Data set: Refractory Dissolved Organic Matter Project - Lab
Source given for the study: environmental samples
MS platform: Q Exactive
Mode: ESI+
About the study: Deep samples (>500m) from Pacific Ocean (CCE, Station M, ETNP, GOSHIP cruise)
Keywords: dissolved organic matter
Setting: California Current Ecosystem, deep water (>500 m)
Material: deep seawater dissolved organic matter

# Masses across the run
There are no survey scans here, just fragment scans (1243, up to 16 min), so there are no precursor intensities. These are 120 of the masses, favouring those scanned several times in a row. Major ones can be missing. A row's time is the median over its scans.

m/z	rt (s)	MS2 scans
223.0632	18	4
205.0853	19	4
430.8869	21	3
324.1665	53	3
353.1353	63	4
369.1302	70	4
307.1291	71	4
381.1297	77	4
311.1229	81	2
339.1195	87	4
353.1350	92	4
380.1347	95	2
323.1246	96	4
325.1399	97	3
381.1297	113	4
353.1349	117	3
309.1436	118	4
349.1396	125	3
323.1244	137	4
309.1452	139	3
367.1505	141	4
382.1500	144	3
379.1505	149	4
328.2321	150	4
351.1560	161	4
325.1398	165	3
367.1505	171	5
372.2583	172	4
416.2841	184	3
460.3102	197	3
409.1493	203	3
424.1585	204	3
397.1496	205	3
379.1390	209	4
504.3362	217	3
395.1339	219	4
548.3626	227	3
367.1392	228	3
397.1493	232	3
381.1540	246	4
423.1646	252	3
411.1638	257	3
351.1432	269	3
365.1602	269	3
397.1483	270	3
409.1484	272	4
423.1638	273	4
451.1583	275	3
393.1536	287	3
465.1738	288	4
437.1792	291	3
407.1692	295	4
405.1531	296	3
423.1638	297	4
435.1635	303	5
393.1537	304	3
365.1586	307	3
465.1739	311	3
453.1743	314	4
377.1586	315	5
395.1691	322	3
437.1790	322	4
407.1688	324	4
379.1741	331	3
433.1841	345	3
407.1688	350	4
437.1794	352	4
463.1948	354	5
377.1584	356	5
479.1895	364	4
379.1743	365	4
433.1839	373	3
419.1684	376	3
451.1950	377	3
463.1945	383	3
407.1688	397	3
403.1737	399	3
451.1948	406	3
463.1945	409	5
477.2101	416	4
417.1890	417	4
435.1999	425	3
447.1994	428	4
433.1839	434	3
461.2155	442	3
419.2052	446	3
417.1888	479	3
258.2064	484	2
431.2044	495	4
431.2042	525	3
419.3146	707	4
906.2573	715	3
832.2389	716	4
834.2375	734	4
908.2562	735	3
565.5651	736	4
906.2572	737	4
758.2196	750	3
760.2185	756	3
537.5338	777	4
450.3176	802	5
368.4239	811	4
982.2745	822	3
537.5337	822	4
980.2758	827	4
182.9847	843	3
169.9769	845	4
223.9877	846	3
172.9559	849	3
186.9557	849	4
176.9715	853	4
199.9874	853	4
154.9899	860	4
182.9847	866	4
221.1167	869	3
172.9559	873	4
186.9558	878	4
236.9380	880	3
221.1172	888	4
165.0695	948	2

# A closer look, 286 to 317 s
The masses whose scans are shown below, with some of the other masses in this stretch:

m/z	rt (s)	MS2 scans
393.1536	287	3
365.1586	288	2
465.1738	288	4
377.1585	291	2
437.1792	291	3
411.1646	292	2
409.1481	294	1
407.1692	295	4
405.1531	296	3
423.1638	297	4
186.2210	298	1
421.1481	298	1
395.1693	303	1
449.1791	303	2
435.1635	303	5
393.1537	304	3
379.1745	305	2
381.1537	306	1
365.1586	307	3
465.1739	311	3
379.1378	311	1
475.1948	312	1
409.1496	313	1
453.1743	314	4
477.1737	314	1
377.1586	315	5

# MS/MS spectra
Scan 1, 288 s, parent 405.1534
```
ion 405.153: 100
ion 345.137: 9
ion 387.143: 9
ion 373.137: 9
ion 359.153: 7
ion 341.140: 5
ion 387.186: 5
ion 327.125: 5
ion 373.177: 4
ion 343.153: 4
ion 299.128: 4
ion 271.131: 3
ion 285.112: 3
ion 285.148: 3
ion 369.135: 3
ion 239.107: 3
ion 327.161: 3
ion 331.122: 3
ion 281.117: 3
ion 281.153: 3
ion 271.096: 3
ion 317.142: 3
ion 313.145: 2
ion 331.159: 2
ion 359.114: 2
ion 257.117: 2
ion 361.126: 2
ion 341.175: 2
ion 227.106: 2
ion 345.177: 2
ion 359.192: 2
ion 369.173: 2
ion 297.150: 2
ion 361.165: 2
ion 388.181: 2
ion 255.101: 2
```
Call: Ion formula probably C21H25O8+.

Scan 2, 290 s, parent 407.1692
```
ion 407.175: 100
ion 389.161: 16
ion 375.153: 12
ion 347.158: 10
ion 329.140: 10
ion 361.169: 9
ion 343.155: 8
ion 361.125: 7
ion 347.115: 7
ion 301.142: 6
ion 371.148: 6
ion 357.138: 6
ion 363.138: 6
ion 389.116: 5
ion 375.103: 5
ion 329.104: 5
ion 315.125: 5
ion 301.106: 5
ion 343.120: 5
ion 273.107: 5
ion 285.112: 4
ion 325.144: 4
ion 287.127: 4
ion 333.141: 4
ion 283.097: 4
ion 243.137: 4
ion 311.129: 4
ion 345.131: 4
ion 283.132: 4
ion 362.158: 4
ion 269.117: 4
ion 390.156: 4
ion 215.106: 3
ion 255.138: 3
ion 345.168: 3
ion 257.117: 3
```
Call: Mass differences fit 2 H2O to 371.148.

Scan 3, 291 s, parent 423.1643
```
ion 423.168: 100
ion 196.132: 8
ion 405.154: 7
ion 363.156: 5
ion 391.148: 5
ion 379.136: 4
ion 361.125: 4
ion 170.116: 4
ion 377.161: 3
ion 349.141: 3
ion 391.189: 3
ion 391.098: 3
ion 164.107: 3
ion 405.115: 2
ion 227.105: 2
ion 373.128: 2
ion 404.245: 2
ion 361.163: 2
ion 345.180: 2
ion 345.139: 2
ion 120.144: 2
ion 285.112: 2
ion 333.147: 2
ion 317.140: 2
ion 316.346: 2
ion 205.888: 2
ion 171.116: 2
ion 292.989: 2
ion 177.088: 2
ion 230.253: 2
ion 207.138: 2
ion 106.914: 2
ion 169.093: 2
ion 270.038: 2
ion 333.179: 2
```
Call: Mass differences fit H2O to 405.154. Fragments with one fitting formula: 171.116 C13H15+, 170.116 C9H16NO2+, 164.107 C10H14NO+.

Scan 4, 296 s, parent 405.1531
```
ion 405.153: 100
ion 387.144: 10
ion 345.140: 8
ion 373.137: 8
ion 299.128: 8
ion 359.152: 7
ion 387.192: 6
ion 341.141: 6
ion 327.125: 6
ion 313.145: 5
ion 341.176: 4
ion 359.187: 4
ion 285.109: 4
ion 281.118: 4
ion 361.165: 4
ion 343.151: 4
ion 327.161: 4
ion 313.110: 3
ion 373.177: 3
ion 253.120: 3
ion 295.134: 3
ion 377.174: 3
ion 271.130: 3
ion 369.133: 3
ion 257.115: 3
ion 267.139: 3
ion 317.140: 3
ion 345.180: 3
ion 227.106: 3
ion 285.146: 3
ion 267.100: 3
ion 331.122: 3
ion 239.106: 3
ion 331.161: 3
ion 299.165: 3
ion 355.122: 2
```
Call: The ion is C21H25O8+. A better scan would help confirm this.

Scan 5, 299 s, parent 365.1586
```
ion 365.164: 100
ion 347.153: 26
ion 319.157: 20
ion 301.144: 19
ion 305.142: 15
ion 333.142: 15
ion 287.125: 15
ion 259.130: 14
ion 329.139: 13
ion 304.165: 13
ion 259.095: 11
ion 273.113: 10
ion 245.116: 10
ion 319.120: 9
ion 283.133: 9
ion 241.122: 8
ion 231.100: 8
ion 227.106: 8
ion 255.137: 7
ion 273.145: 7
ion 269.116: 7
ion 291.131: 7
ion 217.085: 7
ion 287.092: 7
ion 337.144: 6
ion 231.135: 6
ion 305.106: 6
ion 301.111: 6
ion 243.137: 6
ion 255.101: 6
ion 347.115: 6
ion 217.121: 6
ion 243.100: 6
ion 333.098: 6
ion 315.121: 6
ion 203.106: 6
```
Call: Mass differences fit C6H10O5 to 203.106.

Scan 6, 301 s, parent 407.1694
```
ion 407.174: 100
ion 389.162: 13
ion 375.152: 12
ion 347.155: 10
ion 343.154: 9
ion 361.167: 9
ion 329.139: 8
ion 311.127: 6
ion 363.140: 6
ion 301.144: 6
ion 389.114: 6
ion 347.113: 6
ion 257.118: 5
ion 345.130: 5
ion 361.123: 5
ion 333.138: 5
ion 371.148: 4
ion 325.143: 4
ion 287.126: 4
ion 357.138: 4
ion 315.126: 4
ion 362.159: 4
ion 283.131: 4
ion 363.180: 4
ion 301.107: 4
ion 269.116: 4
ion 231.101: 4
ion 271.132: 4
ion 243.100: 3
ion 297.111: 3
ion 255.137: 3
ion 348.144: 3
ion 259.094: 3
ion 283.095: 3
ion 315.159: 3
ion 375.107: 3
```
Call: Mass differences fit 2 H2O to 371.148, CO2 to 363.180.

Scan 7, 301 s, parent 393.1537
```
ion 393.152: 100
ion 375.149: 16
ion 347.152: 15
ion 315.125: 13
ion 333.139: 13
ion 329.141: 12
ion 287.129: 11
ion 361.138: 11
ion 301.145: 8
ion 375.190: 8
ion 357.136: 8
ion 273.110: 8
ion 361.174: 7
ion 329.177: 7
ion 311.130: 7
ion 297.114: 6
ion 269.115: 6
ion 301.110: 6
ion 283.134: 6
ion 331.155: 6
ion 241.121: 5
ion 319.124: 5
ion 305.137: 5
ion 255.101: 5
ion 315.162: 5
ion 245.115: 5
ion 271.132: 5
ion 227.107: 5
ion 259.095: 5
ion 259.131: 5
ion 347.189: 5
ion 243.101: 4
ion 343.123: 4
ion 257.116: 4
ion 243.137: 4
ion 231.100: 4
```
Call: The ion is C20H25O8+. A better scan would help confirm this.

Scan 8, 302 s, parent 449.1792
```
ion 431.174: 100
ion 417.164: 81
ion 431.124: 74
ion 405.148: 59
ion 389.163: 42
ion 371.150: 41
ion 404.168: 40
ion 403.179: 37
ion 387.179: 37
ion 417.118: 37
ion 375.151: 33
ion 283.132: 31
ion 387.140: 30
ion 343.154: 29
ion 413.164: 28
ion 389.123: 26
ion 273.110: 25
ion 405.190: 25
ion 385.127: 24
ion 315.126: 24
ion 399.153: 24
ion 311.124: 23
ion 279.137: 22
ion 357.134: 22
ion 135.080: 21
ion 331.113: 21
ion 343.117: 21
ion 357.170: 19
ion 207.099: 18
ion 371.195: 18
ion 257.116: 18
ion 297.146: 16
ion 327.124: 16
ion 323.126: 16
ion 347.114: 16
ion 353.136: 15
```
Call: Ion formula probably C23H29O9+.

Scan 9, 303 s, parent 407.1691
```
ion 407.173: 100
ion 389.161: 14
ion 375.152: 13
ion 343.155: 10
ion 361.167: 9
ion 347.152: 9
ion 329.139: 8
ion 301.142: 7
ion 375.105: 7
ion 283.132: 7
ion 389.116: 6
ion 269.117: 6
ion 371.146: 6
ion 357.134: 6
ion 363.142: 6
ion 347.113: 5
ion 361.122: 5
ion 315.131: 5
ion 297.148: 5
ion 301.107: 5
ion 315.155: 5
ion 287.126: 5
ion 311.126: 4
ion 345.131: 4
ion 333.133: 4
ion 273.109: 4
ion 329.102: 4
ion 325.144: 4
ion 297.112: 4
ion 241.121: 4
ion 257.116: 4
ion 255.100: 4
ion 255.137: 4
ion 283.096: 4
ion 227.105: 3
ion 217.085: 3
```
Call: Mass differences fit 2 H2O to 371.146, C6H12O6 to 227.105.

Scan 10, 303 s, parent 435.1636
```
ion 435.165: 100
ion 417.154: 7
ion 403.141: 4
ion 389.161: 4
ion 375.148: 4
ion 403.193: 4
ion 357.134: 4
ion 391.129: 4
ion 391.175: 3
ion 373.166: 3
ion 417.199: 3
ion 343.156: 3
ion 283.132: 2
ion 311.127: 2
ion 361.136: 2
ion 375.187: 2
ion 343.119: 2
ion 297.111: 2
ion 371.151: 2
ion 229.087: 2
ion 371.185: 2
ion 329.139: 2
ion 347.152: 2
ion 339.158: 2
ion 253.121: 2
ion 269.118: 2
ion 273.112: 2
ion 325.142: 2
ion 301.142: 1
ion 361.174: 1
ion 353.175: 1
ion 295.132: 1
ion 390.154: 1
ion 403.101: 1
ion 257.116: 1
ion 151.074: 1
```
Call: The ion is C22H27O9+. A better scan would help confirm this.

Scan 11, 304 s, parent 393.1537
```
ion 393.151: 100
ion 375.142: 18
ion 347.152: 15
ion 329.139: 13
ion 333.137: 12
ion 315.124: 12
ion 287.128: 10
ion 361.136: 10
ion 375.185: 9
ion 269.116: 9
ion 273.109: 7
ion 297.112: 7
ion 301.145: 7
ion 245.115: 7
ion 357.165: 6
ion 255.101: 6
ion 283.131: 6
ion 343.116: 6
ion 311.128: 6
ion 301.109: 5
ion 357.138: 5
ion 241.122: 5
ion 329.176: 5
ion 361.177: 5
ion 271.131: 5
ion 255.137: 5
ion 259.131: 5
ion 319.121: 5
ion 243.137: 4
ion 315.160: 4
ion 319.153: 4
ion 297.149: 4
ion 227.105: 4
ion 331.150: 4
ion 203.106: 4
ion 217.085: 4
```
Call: The ion is C20H25O8+. A better scan would help confirm this.

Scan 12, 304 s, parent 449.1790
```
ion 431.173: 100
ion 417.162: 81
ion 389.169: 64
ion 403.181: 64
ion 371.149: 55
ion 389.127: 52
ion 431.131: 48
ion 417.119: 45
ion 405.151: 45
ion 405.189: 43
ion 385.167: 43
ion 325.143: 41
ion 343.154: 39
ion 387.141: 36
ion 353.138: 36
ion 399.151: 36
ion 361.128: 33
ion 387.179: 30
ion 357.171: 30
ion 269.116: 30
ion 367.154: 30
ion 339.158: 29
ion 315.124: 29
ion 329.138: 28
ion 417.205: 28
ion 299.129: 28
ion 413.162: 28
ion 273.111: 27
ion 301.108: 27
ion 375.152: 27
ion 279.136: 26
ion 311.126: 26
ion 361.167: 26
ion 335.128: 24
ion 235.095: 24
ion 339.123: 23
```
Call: Ion formula probably C23H29O9+. A better scan would help confirm this.

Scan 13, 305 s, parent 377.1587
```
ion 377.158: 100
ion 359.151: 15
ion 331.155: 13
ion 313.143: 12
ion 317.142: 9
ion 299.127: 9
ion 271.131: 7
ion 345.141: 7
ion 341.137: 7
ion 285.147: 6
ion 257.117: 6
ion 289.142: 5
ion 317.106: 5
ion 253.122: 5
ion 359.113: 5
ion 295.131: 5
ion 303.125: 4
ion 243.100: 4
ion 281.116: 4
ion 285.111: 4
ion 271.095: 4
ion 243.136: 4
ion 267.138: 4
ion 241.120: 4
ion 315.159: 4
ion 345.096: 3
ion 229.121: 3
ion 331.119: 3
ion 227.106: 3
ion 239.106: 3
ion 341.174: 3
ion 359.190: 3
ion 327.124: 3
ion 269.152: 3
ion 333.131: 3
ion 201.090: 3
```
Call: Likely formula C20H24O7 ([M+H]+, ion C20H25O7+).

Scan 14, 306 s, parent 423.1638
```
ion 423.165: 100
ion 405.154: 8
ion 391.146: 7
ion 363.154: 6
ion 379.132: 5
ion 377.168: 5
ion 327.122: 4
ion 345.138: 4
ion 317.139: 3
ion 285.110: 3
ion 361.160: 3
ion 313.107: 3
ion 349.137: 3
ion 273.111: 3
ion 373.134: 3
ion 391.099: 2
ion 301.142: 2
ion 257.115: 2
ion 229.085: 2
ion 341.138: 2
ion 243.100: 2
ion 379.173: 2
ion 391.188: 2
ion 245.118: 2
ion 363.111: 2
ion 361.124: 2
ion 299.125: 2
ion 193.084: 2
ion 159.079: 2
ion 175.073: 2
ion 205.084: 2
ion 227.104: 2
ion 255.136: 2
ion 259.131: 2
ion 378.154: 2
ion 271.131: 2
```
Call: Ion formula probably C21H27O9+.

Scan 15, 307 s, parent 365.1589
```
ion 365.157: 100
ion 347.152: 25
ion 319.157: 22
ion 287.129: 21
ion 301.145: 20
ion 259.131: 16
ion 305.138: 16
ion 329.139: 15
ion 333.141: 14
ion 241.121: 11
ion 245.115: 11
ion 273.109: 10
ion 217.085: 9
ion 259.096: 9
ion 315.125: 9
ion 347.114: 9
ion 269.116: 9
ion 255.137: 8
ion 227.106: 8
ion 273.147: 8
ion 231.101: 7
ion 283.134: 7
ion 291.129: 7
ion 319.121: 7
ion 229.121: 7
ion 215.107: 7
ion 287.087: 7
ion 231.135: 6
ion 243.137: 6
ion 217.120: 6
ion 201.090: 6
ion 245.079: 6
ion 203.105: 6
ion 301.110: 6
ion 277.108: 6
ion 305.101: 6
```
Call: Likely formula C19H24O7 ([M+H]+, ion C19H25O7+).

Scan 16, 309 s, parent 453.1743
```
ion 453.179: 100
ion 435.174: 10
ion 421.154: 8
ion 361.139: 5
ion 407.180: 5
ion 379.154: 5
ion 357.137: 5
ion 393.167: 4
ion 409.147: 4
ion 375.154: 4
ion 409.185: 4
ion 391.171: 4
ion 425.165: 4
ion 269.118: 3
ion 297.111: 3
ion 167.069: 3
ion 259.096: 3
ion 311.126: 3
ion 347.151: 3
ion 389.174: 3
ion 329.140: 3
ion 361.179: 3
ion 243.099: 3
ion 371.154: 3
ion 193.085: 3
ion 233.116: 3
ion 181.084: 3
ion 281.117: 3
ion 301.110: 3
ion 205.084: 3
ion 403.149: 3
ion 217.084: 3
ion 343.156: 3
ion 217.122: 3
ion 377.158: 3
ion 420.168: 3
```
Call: Mass differences fit CO2 to 409.185.

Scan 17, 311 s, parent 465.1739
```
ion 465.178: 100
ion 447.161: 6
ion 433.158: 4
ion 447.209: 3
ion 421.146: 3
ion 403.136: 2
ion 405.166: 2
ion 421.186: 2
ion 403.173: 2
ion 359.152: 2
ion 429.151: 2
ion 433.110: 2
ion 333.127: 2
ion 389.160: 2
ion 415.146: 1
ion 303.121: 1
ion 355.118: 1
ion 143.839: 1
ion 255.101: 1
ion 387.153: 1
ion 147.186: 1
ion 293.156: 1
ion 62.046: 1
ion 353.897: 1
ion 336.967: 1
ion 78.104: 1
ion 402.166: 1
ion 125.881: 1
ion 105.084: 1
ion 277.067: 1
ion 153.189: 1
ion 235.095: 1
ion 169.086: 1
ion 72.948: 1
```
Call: Mass differences fit H2O to 447.161, 2 H2O to 429.151, C6H10O5 to 303.121. Fragments with one fitting formula: 169.086 C9H13O3+.

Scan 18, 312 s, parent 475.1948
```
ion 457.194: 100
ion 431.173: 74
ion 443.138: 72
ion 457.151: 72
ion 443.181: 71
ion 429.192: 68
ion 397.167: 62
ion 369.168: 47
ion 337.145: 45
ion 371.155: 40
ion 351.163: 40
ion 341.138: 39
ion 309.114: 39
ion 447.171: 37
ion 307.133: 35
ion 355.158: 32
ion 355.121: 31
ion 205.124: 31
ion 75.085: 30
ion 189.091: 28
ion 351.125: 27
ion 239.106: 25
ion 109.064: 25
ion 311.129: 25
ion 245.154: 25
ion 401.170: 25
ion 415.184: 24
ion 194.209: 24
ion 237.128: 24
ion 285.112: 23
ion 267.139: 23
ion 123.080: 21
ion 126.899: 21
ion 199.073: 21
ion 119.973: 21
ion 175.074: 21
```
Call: Fragments with one fitting formula: 123.080 C8H11O+, 109.064 C7H9O+.

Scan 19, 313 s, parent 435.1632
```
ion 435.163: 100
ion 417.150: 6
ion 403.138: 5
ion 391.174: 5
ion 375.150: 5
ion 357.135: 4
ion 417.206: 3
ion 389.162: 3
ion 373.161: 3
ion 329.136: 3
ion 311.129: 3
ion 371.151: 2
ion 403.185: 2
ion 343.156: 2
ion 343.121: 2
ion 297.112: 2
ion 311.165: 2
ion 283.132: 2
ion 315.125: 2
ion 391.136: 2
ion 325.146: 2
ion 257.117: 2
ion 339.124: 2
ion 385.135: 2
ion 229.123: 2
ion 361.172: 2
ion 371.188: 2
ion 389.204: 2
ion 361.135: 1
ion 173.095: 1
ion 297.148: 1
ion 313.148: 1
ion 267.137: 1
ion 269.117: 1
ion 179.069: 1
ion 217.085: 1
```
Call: The ion is C22H27O9+. A better scan would help confirm this.

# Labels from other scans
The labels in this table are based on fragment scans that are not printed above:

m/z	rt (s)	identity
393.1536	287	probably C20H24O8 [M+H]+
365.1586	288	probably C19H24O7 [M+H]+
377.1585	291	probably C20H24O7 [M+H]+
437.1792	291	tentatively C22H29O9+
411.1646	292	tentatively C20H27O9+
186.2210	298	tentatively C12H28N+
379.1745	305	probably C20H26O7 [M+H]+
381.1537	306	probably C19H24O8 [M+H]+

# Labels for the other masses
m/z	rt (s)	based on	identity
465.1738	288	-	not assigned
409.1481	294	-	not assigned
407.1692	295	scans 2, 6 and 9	not assigned
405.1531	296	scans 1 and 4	tentatively C21H25O8+
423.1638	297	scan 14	tentatively C21H27O9+
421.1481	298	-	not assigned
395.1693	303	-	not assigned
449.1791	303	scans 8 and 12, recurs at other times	tentatively C23H29O9+ (perhaps background, or a peak's tail)
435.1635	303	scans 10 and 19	probably C22H27O9+
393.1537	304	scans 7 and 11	probably C20H25O8+
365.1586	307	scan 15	probably C19H24O7 [M+H]+
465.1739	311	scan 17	not assigned
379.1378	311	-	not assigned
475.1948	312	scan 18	not assigned
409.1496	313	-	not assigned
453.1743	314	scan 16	not assigned
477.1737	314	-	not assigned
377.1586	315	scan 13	probably C20H24O7 [M+H]+